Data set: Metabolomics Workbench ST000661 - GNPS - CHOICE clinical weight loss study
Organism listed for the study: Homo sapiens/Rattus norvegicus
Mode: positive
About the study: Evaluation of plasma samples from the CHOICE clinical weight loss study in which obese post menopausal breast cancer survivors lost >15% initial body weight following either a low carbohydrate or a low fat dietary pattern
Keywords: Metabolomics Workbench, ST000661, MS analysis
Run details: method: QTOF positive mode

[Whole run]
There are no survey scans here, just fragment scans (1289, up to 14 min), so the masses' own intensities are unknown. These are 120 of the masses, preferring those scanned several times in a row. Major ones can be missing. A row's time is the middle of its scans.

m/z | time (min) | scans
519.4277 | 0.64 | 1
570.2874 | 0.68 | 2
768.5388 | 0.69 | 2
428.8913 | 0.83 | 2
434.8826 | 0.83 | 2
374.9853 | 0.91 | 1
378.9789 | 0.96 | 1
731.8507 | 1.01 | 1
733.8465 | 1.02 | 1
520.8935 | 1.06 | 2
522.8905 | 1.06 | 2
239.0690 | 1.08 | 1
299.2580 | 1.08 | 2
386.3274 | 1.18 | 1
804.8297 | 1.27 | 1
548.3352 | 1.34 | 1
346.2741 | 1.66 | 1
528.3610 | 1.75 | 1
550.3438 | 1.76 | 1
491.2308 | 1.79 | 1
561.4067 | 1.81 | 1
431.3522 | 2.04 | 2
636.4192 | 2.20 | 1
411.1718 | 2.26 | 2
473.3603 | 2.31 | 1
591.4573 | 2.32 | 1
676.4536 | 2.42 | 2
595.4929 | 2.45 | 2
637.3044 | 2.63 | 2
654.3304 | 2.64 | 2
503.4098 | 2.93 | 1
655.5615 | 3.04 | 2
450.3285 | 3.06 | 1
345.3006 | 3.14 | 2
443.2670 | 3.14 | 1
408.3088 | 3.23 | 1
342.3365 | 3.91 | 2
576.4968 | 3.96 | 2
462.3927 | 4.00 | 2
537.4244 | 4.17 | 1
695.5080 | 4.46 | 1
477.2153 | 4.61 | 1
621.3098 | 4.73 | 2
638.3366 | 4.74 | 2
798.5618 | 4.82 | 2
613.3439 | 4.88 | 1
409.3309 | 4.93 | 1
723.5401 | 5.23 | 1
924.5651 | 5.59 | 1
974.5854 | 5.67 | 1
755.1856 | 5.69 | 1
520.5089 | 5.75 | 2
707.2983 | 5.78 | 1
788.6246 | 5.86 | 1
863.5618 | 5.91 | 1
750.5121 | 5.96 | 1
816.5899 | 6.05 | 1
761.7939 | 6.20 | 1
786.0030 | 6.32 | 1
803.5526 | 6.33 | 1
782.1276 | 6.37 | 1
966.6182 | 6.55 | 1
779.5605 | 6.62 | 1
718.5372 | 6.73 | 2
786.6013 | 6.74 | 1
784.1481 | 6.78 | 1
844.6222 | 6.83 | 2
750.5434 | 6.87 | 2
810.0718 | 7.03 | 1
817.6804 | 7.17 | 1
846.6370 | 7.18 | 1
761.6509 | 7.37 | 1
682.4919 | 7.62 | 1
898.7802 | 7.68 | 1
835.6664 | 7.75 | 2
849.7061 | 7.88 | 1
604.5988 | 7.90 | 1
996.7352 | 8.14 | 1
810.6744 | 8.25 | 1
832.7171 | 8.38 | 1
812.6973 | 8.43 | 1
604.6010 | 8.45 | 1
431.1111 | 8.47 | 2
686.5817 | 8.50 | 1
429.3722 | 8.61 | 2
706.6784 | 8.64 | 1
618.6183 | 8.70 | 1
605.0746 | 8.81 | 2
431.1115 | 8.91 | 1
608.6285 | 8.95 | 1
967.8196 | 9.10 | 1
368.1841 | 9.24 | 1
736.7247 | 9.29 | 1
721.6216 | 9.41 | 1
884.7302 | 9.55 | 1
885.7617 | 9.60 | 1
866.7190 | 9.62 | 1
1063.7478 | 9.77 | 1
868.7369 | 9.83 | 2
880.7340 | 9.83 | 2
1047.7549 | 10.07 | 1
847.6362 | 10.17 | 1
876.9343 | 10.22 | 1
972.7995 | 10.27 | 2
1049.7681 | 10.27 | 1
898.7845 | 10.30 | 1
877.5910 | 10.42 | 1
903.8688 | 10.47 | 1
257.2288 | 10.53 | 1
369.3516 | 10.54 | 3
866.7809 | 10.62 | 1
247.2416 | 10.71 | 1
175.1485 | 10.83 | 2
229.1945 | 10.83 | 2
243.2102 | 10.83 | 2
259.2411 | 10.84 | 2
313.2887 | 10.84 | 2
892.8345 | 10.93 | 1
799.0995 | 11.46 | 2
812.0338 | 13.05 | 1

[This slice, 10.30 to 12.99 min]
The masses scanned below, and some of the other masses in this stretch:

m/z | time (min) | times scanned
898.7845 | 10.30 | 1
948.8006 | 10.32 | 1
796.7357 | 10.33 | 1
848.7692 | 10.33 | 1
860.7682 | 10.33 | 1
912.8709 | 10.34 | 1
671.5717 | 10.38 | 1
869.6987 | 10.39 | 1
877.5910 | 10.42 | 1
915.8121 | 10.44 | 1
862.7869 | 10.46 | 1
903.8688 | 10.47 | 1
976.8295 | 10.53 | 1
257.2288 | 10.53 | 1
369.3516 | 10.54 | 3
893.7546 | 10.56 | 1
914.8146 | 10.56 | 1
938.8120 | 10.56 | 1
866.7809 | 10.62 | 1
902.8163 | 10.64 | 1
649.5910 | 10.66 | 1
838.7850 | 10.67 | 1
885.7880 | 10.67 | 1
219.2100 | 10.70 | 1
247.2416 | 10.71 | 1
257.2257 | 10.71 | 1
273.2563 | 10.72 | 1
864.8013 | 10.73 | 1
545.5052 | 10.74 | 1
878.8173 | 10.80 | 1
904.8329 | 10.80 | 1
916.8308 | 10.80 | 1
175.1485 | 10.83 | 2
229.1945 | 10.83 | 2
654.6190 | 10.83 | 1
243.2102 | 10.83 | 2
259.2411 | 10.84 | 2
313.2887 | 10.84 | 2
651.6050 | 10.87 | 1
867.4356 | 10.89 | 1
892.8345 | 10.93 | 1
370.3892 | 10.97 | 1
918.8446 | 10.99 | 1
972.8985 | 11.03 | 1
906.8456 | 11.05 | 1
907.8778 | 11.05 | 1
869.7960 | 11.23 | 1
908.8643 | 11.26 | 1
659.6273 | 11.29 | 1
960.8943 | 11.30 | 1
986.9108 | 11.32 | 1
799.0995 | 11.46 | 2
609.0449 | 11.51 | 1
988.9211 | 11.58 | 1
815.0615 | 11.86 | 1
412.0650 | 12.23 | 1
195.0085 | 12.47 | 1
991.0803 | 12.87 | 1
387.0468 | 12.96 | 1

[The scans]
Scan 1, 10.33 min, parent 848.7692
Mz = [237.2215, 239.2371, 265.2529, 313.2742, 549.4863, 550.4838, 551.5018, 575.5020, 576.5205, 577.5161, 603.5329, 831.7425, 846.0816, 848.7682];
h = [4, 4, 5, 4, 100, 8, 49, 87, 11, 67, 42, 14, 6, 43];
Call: Lipid: TG 50:2 (C53H98O6, [M+NH4]+).
Fragment ions:
- 239.2371 = C16H31O+
- 265.2529 = C18H33O+
- 313.2742 = C19H37O3+
- 550.4838 = C34H64NO4+
- 576.5205 = C33H70NO6+
- 831.7425 = C53H99O6+ (loss of NH3)
- 848.7682 = precursor

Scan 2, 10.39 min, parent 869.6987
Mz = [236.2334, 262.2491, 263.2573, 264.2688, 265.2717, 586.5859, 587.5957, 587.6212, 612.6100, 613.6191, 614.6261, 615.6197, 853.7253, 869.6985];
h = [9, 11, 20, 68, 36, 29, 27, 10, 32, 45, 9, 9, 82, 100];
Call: Appears at about the same time as scan 1, and the two masses fit one molecule, C53H98O6, as [M+NH4]+ there and [M+K]+ here. So this ion is probably C53H98KO6+.

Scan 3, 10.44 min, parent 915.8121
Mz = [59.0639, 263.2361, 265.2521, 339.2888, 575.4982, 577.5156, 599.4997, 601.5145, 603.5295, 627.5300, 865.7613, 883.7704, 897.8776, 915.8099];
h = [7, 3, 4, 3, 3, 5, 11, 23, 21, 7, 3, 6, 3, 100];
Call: Best ion formula, uncertain: C57H107N2O6+. This ion alone may not settle the call. (p = 0.87).
Fragment ions:
- 265.2521 = C18H33O+
- 577.5156 = C32H69N2O6+
- 599.4997 = C34H67N2O6+
- 601.5145 = C34H69N2O6+
- 627.5300 = C36H71N2O6+
- 915.8099 = precursor

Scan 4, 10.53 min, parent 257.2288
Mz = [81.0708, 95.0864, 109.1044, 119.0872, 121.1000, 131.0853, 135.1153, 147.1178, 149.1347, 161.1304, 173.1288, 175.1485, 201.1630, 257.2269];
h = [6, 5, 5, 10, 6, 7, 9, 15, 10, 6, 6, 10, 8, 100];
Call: Fragments with one fitting formula: 147.1178 C11H15+, 95.0864 C7H11+, 81.0708 C6H9+.

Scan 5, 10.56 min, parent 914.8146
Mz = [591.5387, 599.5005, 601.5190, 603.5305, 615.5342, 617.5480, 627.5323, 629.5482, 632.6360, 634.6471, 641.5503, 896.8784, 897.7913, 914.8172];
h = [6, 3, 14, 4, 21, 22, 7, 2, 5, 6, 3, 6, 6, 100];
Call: Ion formula C58H108NO6+; adduct and structure open. (p = 0.99).
Fragment ions:
- 591.5387 = C38H71O4+
- 601.5190 = C39H69O4+
- 615.5342 = C40H71O4+
- 632.6360 = C42H82NO2+
- 641.5503 = C42H73O4+
- 897.7913 = C58H105O6+ (loss of NH3)
- 914.8172 = precursor

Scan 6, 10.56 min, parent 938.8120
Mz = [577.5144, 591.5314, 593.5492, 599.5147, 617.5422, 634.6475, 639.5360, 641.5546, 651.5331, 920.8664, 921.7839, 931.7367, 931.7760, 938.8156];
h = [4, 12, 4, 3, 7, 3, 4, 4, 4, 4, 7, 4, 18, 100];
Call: Best ion formula, uncertain: C60H108NO6+.

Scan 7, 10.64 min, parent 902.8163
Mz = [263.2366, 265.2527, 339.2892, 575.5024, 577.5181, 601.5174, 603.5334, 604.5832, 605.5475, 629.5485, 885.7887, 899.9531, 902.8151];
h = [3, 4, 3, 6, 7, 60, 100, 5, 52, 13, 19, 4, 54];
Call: Level 3: TG 54:3 | C57H104O6 | [M+NH4]+.
Fragment ions:
- 575.5024 = C37H67O4+
- 577.5181 = C37H69O4+
- 902.8151 = precursor

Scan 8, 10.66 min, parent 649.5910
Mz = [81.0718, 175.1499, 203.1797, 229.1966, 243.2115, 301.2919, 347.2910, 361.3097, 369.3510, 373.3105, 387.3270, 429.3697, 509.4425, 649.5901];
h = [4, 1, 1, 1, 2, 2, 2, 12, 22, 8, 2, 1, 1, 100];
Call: A weak lead: CE 18:2, C45H76O2, [M+H]+. (p = 0.56).
Fragment ions:
- 203.1797 = C15H23+
- 229.1966 = C17H25+
- 243.2115 = C18H27+
- 361.3097 = C24H41O2+
- 369.3510 = C27H45+
- 373.3105 = C25H41O2+
- 387.3270 = C26H43O2+
- 649.5901 = precursor

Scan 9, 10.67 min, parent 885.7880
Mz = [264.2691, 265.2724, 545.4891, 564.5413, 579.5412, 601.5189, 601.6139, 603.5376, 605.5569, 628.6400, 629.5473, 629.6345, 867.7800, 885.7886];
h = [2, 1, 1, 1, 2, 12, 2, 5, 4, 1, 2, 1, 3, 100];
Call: Appears at about the same time as scan 7, and together they fit one molecule, C57H104O6, as [M+NH4]+ there and [M+H]+ here. The ion is then C57H105O6+.
Fragment ions:
- 601.5189 = C39H69O4+
- 603.5376 = C39H71O4+
- 867.7800 = C57H103O5+ (loss of H2O)
- 885.7886 = precursor

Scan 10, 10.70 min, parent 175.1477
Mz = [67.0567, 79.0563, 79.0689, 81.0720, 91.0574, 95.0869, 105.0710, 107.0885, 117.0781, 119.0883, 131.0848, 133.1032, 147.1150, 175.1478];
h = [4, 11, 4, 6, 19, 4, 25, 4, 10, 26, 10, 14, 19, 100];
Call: Ion formula C13H19+; adduct and structure open. A better scan would help confirm this.

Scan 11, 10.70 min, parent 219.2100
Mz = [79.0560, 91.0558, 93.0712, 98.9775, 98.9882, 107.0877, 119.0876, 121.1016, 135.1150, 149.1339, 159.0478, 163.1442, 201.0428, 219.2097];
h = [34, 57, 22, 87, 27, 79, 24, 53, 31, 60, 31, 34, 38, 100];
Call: Fragments with one fitting formula: 121.1016 C9H13+.

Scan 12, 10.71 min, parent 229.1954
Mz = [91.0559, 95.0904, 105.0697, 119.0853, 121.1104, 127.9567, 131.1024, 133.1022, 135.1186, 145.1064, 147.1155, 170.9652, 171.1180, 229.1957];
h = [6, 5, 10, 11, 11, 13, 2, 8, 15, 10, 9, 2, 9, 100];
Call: Best ion formula, uncertain: C17H25+.

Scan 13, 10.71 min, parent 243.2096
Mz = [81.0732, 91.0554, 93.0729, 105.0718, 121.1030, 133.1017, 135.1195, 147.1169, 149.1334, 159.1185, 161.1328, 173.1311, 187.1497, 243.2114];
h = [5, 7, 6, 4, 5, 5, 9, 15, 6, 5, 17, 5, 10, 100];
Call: Best ion formula, uncertain: C18H27+. A better scan would help confirm this. (p = 0.89).
Fragment ions:
- 91.0554 = C7H7+
- 133.1017 = C10H13+
- 147.1169 = C11H15+ (loss of C7H12)
- 149.1334 = C11H17+ (loss of C7H10)
- 161.1328 = C12H17+ (loss of C6H10)
- 187.1497 = C14H19+ (loss of C4H8)
- 243.2114 = precursor

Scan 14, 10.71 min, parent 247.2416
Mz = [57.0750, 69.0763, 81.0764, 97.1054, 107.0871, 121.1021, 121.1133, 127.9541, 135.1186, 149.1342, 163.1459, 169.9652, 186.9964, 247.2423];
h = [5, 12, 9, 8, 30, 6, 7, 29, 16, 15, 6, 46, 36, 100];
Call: Best ion formula, uncertain: C18H31+. The call may need more than this one scan. Much of the strong signal is not assigned to this ion.

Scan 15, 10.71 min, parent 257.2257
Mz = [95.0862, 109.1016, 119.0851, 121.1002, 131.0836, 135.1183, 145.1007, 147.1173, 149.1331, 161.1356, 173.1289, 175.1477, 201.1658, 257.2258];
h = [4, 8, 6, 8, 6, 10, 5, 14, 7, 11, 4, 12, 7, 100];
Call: Ion formula C19H29+; adduct and structure open. A better scan would help confirm this.

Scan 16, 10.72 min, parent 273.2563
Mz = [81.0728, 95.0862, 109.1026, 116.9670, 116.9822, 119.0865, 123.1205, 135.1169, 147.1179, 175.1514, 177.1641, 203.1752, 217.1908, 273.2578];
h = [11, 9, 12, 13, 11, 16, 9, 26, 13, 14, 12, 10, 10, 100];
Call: Best ion formula, uncertain: C20H33+. A better scan would help confirm this.

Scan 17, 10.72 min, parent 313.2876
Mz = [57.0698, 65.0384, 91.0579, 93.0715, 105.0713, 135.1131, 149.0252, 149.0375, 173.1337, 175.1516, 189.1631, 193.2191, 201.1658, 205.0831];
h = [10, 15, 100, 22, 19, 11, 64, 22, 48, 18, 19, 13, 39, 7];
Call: Fragments with one fitting formula: 65.0384 C5H5+, 57.0698 C4H9+.

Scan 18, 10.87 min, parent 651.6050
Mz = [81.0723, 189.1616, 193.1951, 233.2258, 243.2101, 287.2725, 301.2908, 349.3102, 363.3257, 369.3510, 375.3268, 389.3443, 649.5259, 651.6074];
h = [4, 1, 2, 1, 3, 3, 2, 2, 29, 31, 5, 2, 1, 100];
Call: A weak lead: CE 18:1, C45H78O2, [M+H]+. (p = 0.59).
Fragment ions:
- 193.1951 = C14H25+
- 301.2908 = C22H37+
- 349.3102 = C23H41O2+
- 363.3257 = C24H43O2+
- 369.3510 = C27H45+
- 375.3268 = C25H43O2+
- 389.3443 = C26H45O2+
- 651.6074 = precursor

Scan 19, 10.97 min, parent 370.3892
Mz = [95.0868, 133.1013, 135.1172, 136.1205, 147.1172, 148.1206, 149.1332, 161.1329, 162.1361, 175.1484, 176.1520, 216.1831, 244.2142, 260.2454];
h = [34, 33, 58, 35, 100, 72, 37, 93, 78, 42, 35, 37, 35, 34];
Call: Fragments with one fitting formula: 161.1329 C12H17+, 149.1332 C11H17+, 147.1172 C11H15+, 135.1172 C10H15+, 133.1013 C10H13+.

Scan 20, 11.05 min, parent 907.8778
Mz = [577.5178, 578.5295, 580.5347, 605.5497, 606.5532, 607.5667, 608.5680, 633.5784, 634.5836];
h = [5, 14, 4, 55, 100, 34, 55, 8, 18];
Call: Best ion formula, uncertain: C57H115N2O5+. This ion alone may not settle the call.

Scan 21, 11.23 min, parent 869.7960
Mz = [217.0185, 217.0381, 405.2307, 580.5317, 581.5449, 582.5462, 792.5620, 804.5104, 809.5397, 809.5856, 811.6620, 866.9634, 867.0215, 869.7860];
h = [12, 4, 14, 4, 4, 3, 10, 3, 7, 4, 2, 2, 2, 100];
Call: Best ion formula, uncertain: C55H106NaO5+. This ion alone may not settle the call.

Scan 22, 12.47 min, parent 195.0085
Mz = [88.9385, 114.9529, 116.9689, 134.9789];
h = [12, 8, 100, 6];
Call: Likely inorganic or metal-containing ion. (p = 0.80)

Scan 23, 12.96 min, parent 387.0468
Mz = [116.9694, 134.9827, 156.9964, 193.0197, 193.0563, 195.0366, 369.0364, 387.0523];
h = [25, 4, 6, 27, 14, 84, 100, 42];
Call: Formula candidates: C18H15ClF2KN2O+ 0.66. Top candidate: [M+K]+ of C18H15ClF2N2O. If C18H15ClF2KN2O+: peaks explained: 369.0364 C18H13ClF2KN2+, 156.9964 C6H3ClFN2+.

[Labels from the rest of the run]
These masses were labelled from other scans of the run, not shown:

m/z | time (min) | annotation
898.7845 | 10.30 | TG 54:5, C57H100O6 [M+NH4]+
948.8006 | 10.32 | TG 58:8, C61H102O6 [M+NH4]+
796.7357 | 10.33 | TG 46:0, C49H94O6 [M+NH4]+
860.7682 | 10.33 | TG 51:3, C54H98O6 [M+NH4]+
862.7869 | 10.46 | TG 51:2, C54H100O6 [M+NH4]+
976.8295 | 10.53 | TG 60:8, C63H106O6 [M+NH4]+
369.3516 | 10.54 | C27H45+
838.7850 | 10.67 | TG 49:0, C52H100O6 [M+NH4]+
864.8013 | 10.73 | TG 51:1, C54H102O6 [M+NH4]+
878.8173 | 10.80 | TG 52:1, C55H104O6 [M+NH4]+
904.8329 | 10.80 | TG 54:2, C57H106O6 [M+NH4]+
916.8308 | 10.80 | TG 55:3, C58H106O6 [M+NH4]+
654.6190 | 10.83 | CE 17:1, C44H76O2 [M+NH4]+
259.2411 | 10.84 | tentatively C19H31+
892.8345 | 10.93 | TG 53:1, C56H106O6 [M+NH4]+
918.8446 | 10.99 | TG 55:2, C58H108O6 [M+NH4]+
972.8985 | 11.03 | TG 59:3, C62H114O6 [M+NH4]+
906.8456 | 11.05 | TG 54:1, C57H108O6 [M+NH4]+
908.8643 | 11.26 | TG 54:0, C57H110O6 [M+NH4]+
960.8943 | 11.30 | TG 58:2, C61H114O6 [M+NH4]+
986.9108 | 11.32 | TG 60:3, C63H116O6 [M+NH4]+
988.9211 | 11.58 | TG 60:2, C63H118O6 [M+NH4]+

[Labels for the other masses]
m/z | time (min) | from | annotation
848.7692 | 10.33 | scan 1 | TG 50:2, C53H98O6 [M+NH4]+
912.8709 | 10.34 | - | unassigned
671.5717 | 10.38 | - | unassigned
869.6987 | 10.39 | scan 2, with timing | probably [M+K]+ of the molecule that gives 848.7692 (TG 50:2)
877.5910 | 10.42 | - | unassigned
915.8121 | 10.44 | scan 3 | tentatively C57H107N2O6+
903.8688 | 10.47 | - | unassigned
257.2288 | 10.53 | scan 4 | unassigned
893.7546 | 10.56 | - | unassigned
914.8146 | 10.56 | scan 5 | C58H108NO6+
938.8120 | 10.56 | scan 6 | tentatively C60H108NO6+
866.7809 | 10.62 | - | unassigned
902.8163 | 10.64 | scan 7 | TG 54:3, C57H104O6 [M+NH4]+
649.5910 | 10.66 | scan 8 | tentatively CE 18:2, C45H76O2 [M+H]+
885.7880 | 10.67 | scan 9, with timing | probably [M+H]+ of the molecule that gives 902.8163 (TG 54:3)
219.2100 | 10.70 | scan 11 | unassigned
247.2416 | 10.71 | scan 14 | tentatively C18H31+ (the spectrum may be mixed)
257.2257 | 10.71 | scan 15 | probably C19H29+
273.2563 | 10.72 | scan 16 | tentatively C20H33+
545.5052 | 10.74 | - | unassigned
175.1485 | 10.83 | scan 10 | probably C13H19+
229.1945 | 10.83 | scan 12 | tentatively C17H25+
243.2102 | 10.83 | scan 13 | tentatively C18H27+
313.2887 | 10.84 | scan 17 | unassigned
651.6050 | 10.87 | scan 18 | tentatively CE 18:1, C45H78O2 [M+H]+
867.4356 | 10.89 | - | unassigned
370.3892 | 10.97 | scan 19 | unassigned
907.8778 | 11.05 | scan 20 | tentatively C57H115N2O5+
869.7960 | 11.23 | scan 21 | tentatively C55H106NaO5+
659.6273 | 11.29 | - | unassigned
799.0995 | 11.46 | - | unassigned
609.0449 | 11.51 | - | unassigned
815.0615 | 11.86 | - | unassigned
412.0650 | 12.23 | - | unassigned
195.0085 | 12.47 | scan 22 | probably an inorganic or metal-containing ion
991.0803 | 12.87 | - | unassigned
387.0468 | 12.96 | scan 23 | unassigned

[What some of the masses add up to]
- At 10.33 min, 2 masses probably come from one molecule, TG 50:2 (C53H98O6): 848.7692 [M+NH4]+ and 869.6987 [M+K]+.
- At 10.64 min, 2 masses probably come from one molecule, TG 54:3 (C57H104O6): 902.8163 [M+NH4]+ and 885.7880 [M+H]+.